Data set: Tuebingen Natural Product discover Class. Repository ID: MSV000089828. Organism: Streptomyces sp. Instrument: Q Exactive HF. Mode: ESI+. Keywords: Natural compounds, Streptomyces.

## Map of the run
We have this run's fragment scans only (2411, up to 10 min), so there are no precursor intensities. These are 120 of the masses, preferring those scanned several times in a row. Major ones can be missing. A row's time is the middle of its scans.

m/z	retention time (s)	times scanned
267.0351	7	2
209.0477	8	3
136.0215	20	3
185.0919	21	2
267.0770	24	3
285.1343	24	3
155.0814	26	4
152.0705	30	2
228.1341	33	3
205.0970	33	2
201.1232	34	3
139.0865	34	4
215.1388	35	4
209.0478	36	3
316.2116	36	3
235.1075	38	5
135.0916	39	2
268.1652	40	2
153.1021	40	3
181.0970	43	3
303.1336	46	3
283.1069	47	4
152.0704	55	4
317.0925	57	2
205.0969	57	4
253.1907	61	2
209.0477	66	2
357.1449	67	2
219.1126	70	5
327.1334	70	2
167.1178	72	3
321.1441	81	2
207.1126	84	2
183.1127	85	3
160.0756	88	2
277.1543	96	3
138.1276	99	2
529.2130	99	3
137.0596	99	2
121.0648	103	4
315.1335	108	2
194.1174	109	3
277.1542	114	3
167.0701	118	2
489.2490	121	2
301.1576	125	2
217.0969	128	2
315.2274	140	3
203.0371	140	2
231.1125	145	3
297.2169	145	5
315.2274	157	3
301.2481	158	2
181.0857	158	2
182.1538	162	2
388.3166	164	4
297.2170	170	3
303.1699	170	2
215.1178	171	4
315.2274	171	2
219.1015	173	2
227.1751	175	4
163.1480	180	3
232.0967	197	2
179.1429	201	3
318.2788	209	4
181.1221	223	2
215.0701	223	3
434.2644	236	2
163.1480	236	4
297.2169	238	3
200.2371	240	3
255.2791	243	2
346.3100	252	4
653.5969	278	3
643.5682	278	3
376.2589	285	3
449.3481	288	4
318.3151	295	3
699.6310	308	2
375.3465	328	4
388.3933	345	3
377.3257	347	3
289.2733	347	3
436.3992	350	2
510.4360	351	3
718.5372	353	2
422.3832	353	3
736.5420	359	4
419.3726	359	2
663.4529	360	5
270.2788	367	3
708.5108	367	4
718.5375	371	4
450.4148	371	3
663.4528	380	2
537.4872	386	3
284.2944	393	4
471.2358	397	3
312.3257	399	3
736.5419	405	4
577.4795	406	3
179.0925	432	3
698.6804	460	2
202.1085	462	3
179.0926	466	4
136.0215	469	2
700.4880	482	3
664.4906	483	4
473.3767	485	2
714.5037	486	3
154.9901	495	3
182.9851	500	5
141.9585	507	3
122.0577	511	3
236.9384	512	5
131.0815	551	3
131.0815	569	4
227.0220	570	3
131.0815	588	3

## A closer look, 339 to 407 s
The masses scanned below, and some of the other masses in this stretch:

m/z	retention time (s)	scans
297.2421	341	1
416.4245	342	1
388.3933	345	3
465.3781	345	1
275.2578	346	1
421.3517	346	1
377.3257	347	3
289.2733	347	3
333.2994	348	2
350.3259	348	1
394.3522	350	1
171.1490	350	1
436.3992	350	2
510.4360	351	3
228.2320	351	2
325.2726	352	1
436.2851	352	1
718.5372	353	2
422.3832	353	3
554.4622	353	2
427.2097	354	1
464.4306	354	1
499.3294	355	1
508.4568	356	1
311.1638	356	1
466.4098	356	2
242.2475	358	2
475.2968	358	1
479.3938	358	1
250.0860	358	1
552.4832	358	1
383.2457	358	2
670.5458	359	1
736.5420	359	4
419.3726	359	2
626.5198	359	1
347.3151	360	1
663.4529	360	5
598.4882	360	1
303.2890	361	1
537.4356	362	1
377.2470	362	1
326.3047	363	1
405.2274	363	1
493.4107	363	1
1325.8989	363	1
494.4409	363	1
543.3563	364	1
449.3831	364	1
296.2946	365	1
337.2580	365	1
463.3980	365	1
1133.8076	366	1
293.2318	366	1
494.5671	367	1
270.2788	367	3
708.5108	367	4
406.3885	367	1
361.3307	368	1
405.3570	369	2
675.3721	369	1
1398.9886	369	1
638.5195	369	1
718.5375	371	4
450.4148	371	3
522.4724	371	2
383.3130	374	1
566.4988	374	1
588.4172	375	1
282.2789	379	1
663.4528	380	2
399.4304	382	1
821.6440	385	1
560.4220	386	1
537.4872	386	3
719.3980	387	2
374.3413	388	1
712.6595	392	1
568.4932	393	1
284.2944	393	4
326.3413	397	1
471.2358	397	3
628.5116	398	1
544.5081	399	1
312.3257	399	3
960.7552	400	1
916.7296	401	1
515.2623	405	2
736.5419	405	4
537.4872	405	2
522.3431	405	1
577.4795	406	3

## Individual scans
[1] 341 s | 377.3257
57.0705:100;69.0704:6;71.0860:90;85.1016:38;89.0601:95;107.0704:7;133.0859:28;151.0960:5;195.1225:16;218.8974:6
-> Tentatively 2-[2-[2-(2-tridecoxyethoxy)ethoxy]ethoxy]ethanol, CCCCCCCCCCCCCOCCOCCOCCOCCO or a related isomer (C21H44O5, [M+H]+). (p = 0.58). Class: Organooxygen compounds.
Peaks:
  m/z 57.0705 C4H9+
  m/z 69.0704 C5H9+
  m/z 71.0860 C5H11+
  m/z 85.1016 C6H13+
  m/z 107.0704 C4H11O3+
  m/z 151.0960 C6H15O4+
  m/z 195.1225 C8H19O5+

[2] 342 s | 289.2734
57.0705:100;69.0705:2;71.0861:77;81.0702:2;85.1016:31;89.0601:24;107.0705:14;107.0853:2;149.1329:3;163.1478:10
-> C17H37O3+; most likely C17H36O3 as [M+H]+. No structure assigned. (p = 0.98). Class: Organooxygen compounds.
Peaks:
  m/z 57.0705 C4H9+
  m/z 71.0861 C5H11+
  m/z 85.1016 C6H13+
  m/z 107.0705 C4H11O3+
Possible structures for C17H36O3 [M+H]+ (probability):
  2-(2-tridecoxyethoxy)ethanol, CCCCCCCCCCCCCOCCOCCO: 0.27
  not listed: 0.73

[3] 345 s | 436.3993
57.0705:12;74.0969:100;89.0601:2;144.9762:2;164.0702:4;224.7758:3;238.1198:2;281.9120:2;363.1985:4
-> Ion formula probably C24H54NO5+. This ion alone may not settle the call. (p = 0.86).
Peaks:
  m/z 57.0705 C4H9+

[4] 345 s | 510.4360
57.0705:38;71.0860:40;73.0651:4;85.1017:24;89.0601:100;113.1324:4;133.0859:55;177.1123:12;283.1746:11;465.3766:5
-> Tentatively CCCCCCCCCCCCCCCOCCOCCOCCOCCOCCOCCO or a related isomer (C27H56O7, [M+NH4]+). (p = 0.64).
Peaks:
  m/z 57.0705 C4H9+
  m/z 71.0860 C5H11+
  m/z 73.0651 C4H9O+
  m/z 85.1017 C6H13+
  m/z 283.1746 C12H27O7+

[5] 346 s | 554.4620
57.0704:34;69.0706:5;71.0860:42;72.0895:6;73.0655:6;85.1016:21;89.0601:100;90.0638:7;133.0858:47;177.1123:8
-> Tentatively CCCCCCCCCCCCCCCOCCOCCOCCOCCOCCOCCOCCO or a related isomer (C29H60O8, [M+NH4]+). (p = 0.63). Class: Organooxygen compounds.
Peaks:
  m/z 57.0704 C4H9+
  m/z 69.0706 C5H9+
  m/z 71.0860 C5H11+
  m/z 73.0655 C4H9O+
  m/z 85.1016 C6H13+

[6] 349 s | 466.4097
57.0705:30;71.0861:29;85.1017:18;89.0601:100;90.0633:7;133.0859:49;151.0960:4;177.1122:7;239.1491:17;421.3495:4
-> Tentatively CCCCCCCCCCCCCCCOCCOCCOCCOCCOCCO or a related isomer (C25H52O6, [M+NH4]+). (p = 0.56). Class: Organooxygen compounds.
Peaks:
  m/z 57.0705 C4H9+
  m/z 71.0861 C5H11+
  m/z 85.1017 C6H13+
  m/z 151.0960 C6H15O4+
  m/z 239.1491 C10H23O6+

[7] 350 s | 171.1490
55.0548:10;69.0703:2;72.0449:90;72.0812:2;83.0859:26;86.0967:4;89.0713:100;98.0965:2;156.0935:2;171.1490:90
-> C9H19N2O+; most likely C9H18N2O as [M+H]+. No structure assigned. (p = 0.90).
Peaks:
  m/z 55.0548 C4H7+
  m/z 72.0449 C3H6NO+ loss of C6H13N
  m/z 83.0859 C6H11+ loss of C3H8N2O
  m/z 86.0967 C5H12N+ loss of C4H7NO
  m/z 89.0713 C3H9N2O+ loss of C6H10
  m/z 171.1490 C9H19N2O+ precursor
Possible structures for C9H18N2O [M+H]+ (probability):
  3-Cyclohexyl-1,1-dimethylurea, CN(C)C(=O)NC1CCCCC1: 0.28
  not listed: 0.72

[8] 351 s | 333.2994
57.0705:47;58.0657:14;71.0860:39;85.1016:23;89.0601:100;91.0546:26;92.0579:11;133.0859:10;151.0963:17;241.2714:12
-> Tentatively 2-[2-(2-tridecoxyethoxy)ethoxy]ethanol, CCCCCCCCCCCCCOCCOCCOCCO or a related isomer (C19H40O4, [M+H]+). (p = 0.57). Class: Organooxygen compounds.
Peaks:
  m/z 57.0705 C4H9+
  m/z 71.0860 C5H11+
  m/z 85.1016 C6H13+
  m/z 91.0546 C7H7+
  m/z 151.0963 C6H15O4+

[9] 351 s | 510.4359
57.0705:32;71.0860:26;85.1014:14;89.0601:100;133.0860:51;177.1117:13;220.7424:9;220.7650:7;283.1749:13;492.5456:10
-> Tentatively CCCCCCCCCCCCCCCOCCOCCOCCOCCOCCOCCO or a related isomer (C27H56O7, [M+NH4]+). (p = 0.64). Class: Organooxygen compounds.
Peaks:
  m/z 57.0705 C4H9+
  m/z 71.0860 C5H11+
  m/z 85.1014 C6H13+
  m/z 283.1749 C12H27O7+

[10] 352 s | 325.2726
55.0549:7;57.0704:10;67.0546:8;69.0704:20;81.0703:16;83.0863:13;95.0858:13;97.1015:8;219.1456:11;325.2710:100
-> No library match. Formula: undetermined. Fragments with one fitting formula: 97.1015 C7H13+, 95.0858 C7H11+, 81.0703 C6H9+, 67.0546 C5H7+, 57.0704 C4H9+.

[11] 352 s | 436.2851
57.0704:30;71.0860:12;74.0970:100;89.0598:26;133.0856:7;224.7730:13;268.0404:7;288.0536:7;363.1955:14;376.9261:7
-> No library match. Formula: undetermined. Fragments with one fitting formula: 133.0856 C6H13O3+, 89.0598 C4H9O2+, 71.0860 C5H11+. Possible markers: 89.0598 (polyethylene glycol unit).

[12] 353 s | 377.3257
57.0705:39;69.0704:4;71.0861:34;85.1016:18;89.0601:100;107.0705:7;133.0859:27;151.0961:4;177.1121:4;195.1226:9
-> Tentatively 2-[2-[2-(2-tridecoxyethoxy)ethoxy]ethoxy]ethanol, CCCCCCCCCCCCCOCCOCCOCCOCCO or a related isomer (C21H44O5, [M+H]+). (p = 0.58). Class: Organooxygen compounds.
Peaks:
  m/z 57.0705 C4H9+
  m/z 69.0704 C5H9+
  m/z 71.0861 C5H11+
  m/z 85.1016 C6H13+
  m/z 107.0705 C4H11O3+
  m/z 151.0961 C6H15O4+
  m/z 195.1226 C8H19O5+

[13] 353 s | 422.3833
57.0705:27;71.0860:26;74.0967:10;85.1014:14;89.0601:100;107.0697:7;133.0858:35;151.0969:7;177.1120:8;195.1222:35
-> Tentatively 2-[2-[2-(2-pentadecoxyethoxy)ethoxy]ethoxy]ethanol, CCCCCCCCCCCCCCCOCCOCCOCCOCCO or a related isomer (C23H48O5, [M+NH4]+). (p = 0.69). Class: Organooxygen compounds.
Peaks:
  m/z 57.0705 C4H9+
  m/z 71.0860 C5H11+
  m/z 85.1014 C6H13+
  m/z 107.0697 C4H11O3+
  m/z 151.0969 C6H15O4+
  m/z 195.1222 C8H19O5+

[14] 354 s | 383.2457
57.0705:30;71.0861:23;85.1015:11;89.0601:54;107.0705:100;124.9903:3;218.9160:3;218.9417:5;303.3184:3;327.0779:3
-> Tentatively 2-(2-tetradecoxyethoxy)ethyl hydrogen sulfate, CCCCCCCCCCCCCCOCCOCCOS(=O)(=O)O or a related isomer (C18H38O6S, [M+H]+). (p = 0.65).
Peaks:
  m/z 57.0705 C4H9+
  m/z 71.0861 C5H11+
  m/z 85.1015 C6H13+
  m/z 89.0601 C4H9O2+
  m/z 107.0705 C4H11O3+

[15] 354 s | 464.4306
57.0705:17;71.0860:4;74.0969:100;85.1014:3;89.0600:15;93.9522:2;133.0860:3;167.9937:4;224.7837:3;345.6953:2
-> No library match. Formula: undetermined. Fragments with one fitting formula: 89.0600 C4H9O2+, 74.0969 C4H12N+. Possible markers: 89.0600 (polyethylene glycol unit).

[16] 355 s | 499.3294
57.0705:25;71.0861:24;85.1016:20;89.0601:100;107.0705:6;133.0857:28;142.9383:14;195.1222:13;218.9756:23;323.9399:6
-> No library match. Formula: undetermined. Fragments with one fitting formula: 133.0857 C6H13O3+, 107.0705 C4H11O3+, 89.0601 C4H9O2+, 85.1016 C6H13+. Possible markers: 133.0857 (polyethylene glycol unit), 89.0601 (polyethylene glycol unit).

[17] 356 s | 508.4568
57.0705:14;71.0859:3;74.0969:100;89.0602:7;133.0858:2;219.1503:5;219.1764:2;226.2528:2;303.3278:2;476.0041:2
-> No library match. Formula: undetermined. Fragments with one fitting formula: 89.0602 C4H9O2+, 74.0969 C4H12N+.

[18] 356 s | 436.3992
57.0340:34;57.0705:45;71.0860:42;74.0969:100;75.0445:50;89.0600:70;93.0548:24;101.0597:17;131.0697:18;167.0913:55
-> The ion is C24H54NO5+. This scan alone may not settle the call. (p = 0.97).
Peaks:
  m/z 57.0340 C3H5O+
  m/z 57.0705 C4H9+
  m/z 71.0860 C5H11+
  m/z 75.0445 C3H7O2+
  m/z 93.0548 C3H9O3+
  m/z 101.0597 C5H9O2+
  m/z 131.0697 C6H11O3+
  m/z 167.0913 C6H15O5+

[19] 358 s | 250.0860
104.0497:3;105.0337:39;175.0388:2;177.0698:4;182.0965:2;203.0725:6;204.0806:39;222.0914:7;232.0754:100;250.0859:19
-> [M+H]+ of C16H11NO2; best candidate, uncertain: 2-Cyano-3,3-diphenylacrylic acid, N#CC(C(=O)O)=C(c1ccccc1)c1ccccc1. (p = 0.68).
Peaks:
  m/z 105.0337 C7H5O+
  m/z 177.0698 C14H9+ loss of C2H3NO2
  m/z 204.0806 C15H10N+ loss of CH2O2
  m/z 222.0914 C15H12NO+ loss of CO
  m/z 232.0754 C16H10NO+ loss of H2O
  m/z 250.0859 C16H12NO2+ precursor
Possible structures for C16H11NO2 [M+H]+ (probability):
  2-Cyano-3,3-diphenylacrylic acid, N#CC(C(=O)O)=C(c1ccccc1)c1ccccc1: 0.68
  not listed: 0.32

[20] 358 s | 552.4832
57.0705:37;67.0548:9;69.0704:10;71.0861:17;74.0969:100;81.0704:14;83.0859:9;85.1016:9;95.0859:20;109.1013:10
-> Ion formula probably C30H66NO7+. The call may need more than this one scan. (p = 0.77).
Peaks:
  m/z 57.0705 C4H9+
  m/z 67.0548 C5H7+
  m/z 69.0704 C5H9+
  m/z 71.0861 C5H11+
  m/z 81.0704 C6H9+
  m/z 83.0859 C6H11+
  m/z 85.1016 C6H13+
  m/z 95.0859 C7H11+
  m/z 109.1013 C8H13+

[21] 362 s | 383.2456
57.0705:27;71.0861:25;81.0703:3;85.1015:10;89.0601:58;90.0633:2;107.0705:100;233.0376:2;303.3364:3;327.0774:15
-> Tentatively 2-(2-tetradecoxyethoxy)ethyl hydrogen sulfate, CCCCCCCCCCCCCCOCCOCCOS(=O)(=O)O or a related isomer (C18H38O6S, [M+H]+). (p = 0.65). Class: Organic sulfuric acids and derivatives.
Peaks:
  m/z 57.0705 C4H9+
  m/z 71.0861 C5H11+
  m/z 85.1015 C6H13+
  m/z 89.0601 C4H9O2+
  m/z 107.0705 C4H11O3+

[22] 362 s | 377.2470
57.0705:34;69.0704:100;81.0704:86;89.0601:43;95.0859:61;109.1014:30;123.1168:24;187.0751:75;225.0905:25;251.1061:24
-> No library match. Formula: undetermined. Fragments with one fitting formula: 123.1168 C9H15+, 109.1014 C8H13+, 95.0859 C7H11+, 89.0601 C4H9O2+, 81.0704 C6H9+. Possible markers: 89.0601 (polyethylene glycol unit).

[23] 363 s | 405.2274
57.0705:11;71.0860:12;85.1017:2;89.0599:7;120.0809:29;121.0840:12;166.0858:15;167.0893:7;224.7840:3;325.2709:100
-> Elutes with scan 14, and the two masses fit one molecule, C18H38O6S, as [M+H]+ there and [M+Na]+ here. Going by this scan only: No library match. Formula: undetermined. Precursor loses SO3 to 325.2709. Fragments with one fitting formula: 120.0809 C8H10N+, 89.0599 C4H9O2+. Possible markers: 120.0809 (phenylalanine immonium).

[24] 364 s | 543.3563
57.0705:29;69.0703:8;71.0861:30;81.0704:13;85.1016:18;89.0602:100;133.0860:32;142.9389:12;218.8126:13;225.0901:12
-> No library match. Formula: undetermined. Fragments with one fitting formula: 133.0860 C6H13O3+, 89.0602 C4H9O2+, 85.1016 C6H13+, 69.0703 C5H9+. Possible markers: 133.0860 (polyethylene glycol unit), 89.0602 (polyethylene glycol unit).

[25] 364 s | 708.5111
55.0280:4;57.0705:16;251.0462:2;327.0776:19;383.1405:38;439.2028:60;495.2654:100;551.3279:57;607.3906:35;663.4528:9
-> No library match. Candidate ion formulas, none certain: C44H71NO4P+, score 0.20.

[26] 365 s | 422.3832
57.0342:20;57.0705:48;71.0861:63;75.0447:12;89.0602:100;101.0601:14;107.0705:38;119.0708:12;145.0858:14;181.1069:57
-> Ion formula probably C23H52NO5+. (p = 0.69).
Peaks:
  m/z 57.0342 C3H5O+
  m/z 57.0705 C4H9+
  m/z 71.0861 C5H11+
  m/z 75.0447 C3H7O2+
  m/z 101.0601 C5H9O2+
  m/z 107.0705 C4H11O3+
  m/z 119.0708 C5H11O3+
  m/z 145.0858 C7H13O3+
  m/z 181.1069 C7H17O5+

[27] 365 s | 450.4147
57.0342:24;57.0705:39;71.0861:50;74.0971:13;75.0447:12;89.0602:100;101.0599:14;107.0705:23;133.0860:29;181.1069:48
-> C25H56NO5+; most likely C25H52O5 as [M+NH4]+. No structure assigned. (p = 0.81).
Peaks:
  m/z 57.0342 C3H5O+
  m/z 57.0705 C4H9+
  m/z 71.0861 C5H11+
  m/z 75.0447 C3H7O2+
  m/z 101.0599 C5H9O2+
  m/z 107.0705 C4H11O3+
  m/z 181.1069 C7H17O5+

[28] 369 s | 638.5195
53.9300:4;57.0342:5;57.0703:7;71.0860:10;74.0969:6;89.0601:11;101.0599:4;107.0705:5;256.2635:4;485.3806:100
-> Ion formula probably C34H72NO9+. The call may need more than this one scan. Much of the strong signal is not assigned to this ion.

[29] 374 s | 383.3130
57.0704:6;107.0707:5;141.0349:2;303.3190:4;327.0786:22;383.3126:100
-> The ion is C21H44NaO4+. This ion alone may not settle the call.

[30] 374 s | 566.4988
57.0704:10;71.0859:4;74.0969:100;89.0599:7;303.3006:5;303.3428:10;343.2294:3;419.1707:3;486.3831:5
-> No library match. Formula: undetermined. Fragments with one fitting formula: 89.0599 C4H9O2+, 74.0969 C4H12N+.

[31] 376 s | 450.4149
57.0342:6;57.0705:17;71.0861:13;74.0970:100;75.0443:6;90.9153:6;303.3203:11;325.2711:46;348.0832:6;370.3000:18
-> Ion formula probably C25H56NO5+. This scan alone may not settle the call. (p = 0.81).
Peaks:
  m/z 57.0342 C3H5O+
  m/z 57.0705 C4H9+
  m/z 71.0861 C5H11+
  m/z 75.0443 C3H7O2+

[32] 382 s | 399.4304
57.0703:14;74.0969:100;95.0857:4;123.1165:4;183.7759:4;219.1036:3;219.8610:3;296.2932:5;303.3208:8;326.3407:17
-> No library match. Candidate ion formulas, none certain: C25H55N2O+, score 0.68. If right, neutral C25H54N2O, [M+H]+. Assuming C25H55N2O+: assigned ions: 95.0857 C7H11+, 74.0969 C4H12N+, 57.0703 C4H9+.

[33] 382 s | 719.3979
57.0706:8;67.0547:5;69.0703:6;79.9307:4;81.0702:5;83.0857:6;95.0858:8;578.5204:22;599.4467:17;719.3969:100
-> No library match. Formula: undetermined. Fragments with one fitting formula: 95.0858 C7H11+, 83.0857 C6H11+, 81.0702 C6H9+, 69.0703 C5H9+, 67.0547 C5H7+.

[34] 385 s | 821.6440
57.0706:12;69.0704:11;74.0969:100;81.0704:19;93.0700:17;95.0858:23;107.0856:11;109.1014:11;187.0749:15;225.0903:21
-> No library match. Formula: undetermined. Fragments with one fitting formula: 109.1014 C8H13+, 107.0856 C8H11+, 95.0858 C7H11+, 93.0700 C7H9+, 81.0704 C6H9+, 74.0969 C4H12N+, 69.0704 C5H9+.

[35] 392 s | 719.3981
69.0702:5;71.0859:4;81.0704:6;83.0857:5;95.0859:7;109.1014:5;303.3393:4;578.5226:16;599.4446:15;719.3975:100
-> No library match. Formula: undetermined. Fragments with one fitting formula: 109.1014 C8H13+, 95.0859 C7H11+, 83.0857 C6H11+, 71.0859 C5H11+, 69.0702 C5H9+.

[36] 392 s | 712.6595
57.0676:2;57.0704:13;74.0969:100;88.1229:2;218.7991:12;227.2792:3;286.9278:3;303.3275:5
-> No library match. Candidate ion formulas, none certain: C47H86NO3+, score 0.83. Fragments with one fitting formula: 74.0969 C4H12N+, 57.0704 C4H9+.

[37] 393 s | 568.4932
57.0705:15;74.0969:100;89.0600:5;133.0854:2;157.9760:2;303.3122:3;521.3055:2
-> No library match. Candidate ion formulas, none certain: C34H66NO5+, score 0.76. Fragments with one fitting formula: 74.0969 C4H12N+.

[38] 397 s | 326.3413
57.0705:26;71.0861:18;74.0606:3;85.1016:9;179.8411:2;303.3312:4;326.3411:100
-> C21H44NO+; most likely C21H43NO as [M+H]+. No structure assigned. (p = 0.96).
Peaks:
  m/z 57.0705 C4H9+
  m/z 71.0861 C5H11+
  m/z 74.0606 C3H8NO+
  m/z 85.1016 C6H13+
  m/z 326.3411 C21H44NO+ precursor
Possible structures for C21H43NO [M+H]+ (probability):
  N-icosylformamide, CCCCCCCCCCCCCCCCCCCCNC=O: 0.19
  not listed: 0.81

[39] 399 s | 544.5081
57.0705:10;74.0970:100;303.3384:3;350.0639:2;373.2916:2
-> Ion formula probably C36H66NO2+. (p = 0.68).
Peaks:
  m/z 57.0705 C4H9+
  m/z 74.0970 C4H12N+
Possible structures for C36H62O2 [M+NH4]+ (probability):
  1-phenyltriacontane-1,3-dione, CCCCCCCCCCCCCCCCCCCCCCCCCCCC(=O)CC(=O)c1ccccc1: 0.13
  not listed: 0.87

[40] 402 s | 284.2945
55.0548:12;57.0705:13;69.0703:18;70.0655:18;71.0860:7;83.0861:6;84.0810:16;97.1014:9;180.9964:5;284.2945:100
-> C18H38NO+; most likely C18H37NO as [M+H]+. No structure assigned. (p = 0.88).
Peaks:
  m/z 55.0548 C4H7+
  m/z 57.0705 C4H9+
  m/z 69.0703 C5H9+
  m/z 70.0655 C4H8N+
  m/z 71.0860 C5H11+
  m/z 83.0861 C6H11+
  m/z 84.0810 C5H10N+
  m/z 97.1014 C7H13+
  m/z 284.2945 C18H38NO+ precursor
Possible structures for C18H37NO [M+H]+ (probability):
  N-octadecylidenehydroxylamine, CCCCCCCCCCCCCCCCCC=NO: 0.18
  not listed: 0.82

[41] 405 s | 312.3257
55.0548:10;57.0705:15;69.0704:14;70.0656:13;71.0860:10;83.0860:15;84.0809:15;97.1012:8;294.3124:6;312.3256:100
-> C20H42NO+; most likely C20H41NO as [M+H]+. No structure assigned. (p = 0.88).
Peaks:
  m/z 55.0548 C4H7+
  m/z 57.0705 C4H9+
  m/z 69.0704 C5H9+
  m/z 70.0656 C4H8N+
  m/z 71.0860 C5H11+
  m/z 83.0860 C6H11+
  m/z 84.0809 C5H10N+
  m/z 97.1012 C7H13+
  m/z 312.3256 C20H42NO+ precursor

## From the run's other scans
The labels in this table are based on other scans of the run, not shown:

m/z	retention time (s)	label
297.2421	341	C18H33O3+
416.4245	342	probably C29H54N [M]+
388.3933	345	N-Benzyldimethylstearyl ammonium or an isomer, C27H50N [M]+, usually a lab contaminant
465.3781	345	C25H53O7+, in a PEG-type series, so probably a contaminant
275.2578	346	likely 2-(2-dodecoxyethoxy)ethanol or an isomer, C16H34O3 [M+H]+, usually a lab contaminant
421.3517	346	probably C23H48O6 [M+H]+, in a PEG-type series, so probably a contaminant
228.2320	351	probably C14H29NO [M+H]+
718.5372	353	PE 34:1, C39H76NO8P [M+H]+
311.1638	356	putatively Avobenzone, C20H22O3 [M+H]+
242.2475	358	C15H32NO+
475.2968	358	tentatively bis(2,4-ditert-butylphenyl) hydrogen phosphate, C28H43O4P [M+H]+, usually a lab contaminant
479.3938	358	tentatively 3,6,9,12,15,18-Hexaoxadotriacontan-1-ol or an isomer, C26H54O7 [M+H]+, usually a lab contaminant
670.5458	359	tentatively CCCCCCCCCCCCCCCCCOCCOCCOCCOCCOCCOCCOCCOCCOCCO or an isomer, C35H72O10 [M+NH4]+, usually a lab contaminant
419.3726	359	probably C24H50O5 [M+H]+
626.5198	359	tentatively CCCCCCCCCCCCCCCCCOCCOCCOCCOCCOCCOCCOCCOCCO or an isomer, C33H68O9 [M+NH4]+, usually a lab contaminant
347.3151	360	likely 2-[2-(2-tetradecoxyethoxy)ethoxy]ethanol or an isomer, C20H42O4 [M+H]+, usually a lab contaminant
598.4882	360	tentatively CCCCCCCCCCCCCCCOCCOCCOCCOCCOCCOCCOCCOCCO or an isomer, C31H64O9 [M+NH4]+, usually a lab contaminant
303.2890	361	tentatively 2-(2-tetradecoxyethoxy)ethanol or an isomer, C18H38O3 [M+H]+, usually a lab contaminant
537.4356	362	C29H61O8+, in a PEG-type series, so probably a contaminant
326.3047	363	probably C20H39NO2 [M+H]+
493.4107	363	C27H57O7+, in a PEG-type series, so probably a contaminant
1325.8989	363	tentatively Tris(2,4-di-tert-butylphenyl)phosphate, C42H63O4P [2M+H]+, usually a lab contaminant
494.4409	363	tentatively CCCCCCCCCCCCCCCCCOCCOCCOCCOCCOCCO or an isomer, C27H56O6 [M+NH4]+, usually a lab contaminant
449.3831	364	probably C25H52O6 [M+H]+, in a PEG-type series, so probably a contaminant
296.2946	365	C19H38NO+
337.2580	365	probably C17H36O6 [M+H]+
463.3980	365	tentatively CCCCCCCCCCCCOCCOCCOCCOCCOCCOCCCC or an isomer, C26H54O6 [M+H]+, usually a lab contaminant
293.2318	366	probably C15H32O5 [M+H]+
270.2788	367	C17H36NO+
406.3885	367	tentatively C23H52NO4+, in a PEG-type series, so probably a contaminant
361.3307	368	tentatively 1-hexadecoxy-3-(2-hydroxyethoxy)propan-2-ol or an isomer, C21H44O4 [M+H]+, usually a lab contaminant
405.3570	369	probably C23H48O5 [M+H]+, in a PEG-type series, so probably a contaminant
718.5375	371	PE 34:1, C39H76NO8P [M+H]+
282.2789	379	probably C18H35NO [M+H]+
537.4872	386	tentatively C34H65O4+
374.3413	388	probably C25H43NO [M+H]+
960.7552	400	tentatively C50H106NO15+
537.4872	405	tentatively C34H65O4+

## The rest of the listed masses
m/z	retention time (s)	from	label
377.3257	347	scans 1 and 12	tentatively 2-[2-[2-(2-tridecoxyethoxy)ethoxy]ethoxy]ethanol or an isomer, C21H44O5 [M+H]+, usually a lab contaminant
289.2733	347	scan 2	probably C17H36O3 [M+H]+, in a PEG-type series, so probably a contaminant
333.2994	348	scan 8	tentatively 2-[2-(2-tridecoxyethoxy)ethoxy]ethanol or an isomer, C19H40O4 [M+H]+, usually a lab contaminant
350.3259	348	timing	probably [M+NH4]+ of the molecule that gives 333.2994 (tentatively 2-[2-(2-tridecoxyethoxy)ethoxy]ethanol or an isomer), usually a lab contaminant
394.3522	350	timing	probably [M+NH4]+ of the molecule that gives 377.3257 (C21H44O5), usually a lab contaminant
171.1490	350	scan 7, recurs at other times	probably C9H18N2O [M+H]+ (perhaps background, or a peak's tail)
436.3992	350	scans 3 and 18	tentatively C24H54NO5+
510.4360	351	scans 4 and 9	tentatively CCCCCCCCCCCCCCCOCCOCCOCCOCCOCCOCCO or an isomer, C27H56O7 [M+NH4]+, usually a lab contaminant
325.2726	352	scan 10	no label
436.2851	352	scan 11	no label
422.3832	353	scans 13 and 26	tentatively 2-[2-[2-(2-pentadecoxyethoxy)ethoxy]ethoxy]ethanol or an isomer, C23H48O5 [M+NH4]+, usually a lab contaminant
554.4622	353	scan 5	tentatively CCCCCCCCCCCCCCCOCCOCCOCCOCCOCCOCCOCCO or an isomer, C29H60O8 [M+NH4]+, usually a lab contaminant
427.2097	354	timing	probably [M+2Na-H]+ of the molecule that gives 383.2457 (C18H38O6S), usually a lab contaminant
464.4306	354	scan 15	no label
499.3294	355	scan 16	no label
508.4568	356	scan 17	no label
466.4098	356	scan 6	tentatively CCCCCCCCCCCCCCCOCCOCCOCCOCCOCCO or an isomer, C25H52O6 [M+NH4]+, usually a lab contaminant
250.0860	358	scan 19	tentatively 2-Cyano-3,3-diphenylacrylic acid, C16H11NO2 [M+H]+
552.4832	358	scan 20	tentatively C30H66NO7+
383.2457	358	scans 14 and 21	tentatively 2-(2-tetradecoxyethoxy)ethyl hydrogen sulfate or an isomer, C18H38O6S [M+H]+, usually a lab contaminant
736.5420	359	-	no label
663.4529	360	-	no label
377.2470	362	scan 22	no label
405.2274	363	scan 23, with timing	probably [M+Na]+ of the molecule that gives 383.2457 (C18H38O6S), usually a lab contaminant
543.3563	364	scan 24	no label
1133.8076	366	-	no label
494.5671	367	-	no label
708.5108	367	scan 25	no label
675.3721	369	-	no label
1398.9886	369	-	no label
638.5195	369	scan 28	tentatively C34H72NO9+ (the spectrum may be mixed)
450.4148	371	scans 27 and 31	probably C25H52O5 [M+NH4]+, in a PEG-type series, so probably a contaminant
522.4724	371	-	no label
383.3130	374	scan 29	probably C21H44NaO4+
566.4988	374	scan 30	no label
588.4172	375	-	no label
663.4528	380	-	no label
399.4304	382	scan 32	no label
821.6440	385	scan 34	no label
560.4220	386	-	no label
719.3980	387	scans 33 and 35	no label
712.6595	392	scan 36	no label
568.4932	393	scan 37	no label
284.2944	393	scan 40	probably C18H37NO [M+H]+
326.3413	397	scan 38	probably C21H43NO [M+H]+
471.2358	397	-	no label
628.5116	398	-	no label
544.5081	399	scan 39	tentatively C36H66NO2+
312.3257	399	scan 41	probably C20H41NO [M+H]+
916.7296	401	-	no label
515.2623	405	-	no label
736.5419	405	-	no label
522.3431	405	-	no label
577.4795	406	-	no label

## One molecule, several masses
- At 347 s, 2 masses probably come from one molecule, tentatively 2-[2-[2-(2-tridecoxyethoxy)ethoxy]ethoxy]ethanol or an isomer (C21H44O5), usually a lab contaminant: 377.3257 [M+H]+ and 394.3522 [M+NH4]+.
- At 348 s, 2 masses probably come from one molecule, tentatively 2-[2-(2-tridecoxyethoxy)ethoxy]ethanol or an isomer (C19H40O4), usually a lab contaminant: 333.2994 [M+H]+ and 350.3259 [M+NH4]+.
- At 358 s, 3 masses probably come from one molecule, tentatively 2-(2-tetradecoxyethoxy)ethyl hydrogen sulfate or an isomer (C18H38O6S), usually a lab contaminant: 383.2457 [M+H]+, 405.2274 [M+Na]+ and 427.2097 [M+2Na-H]+.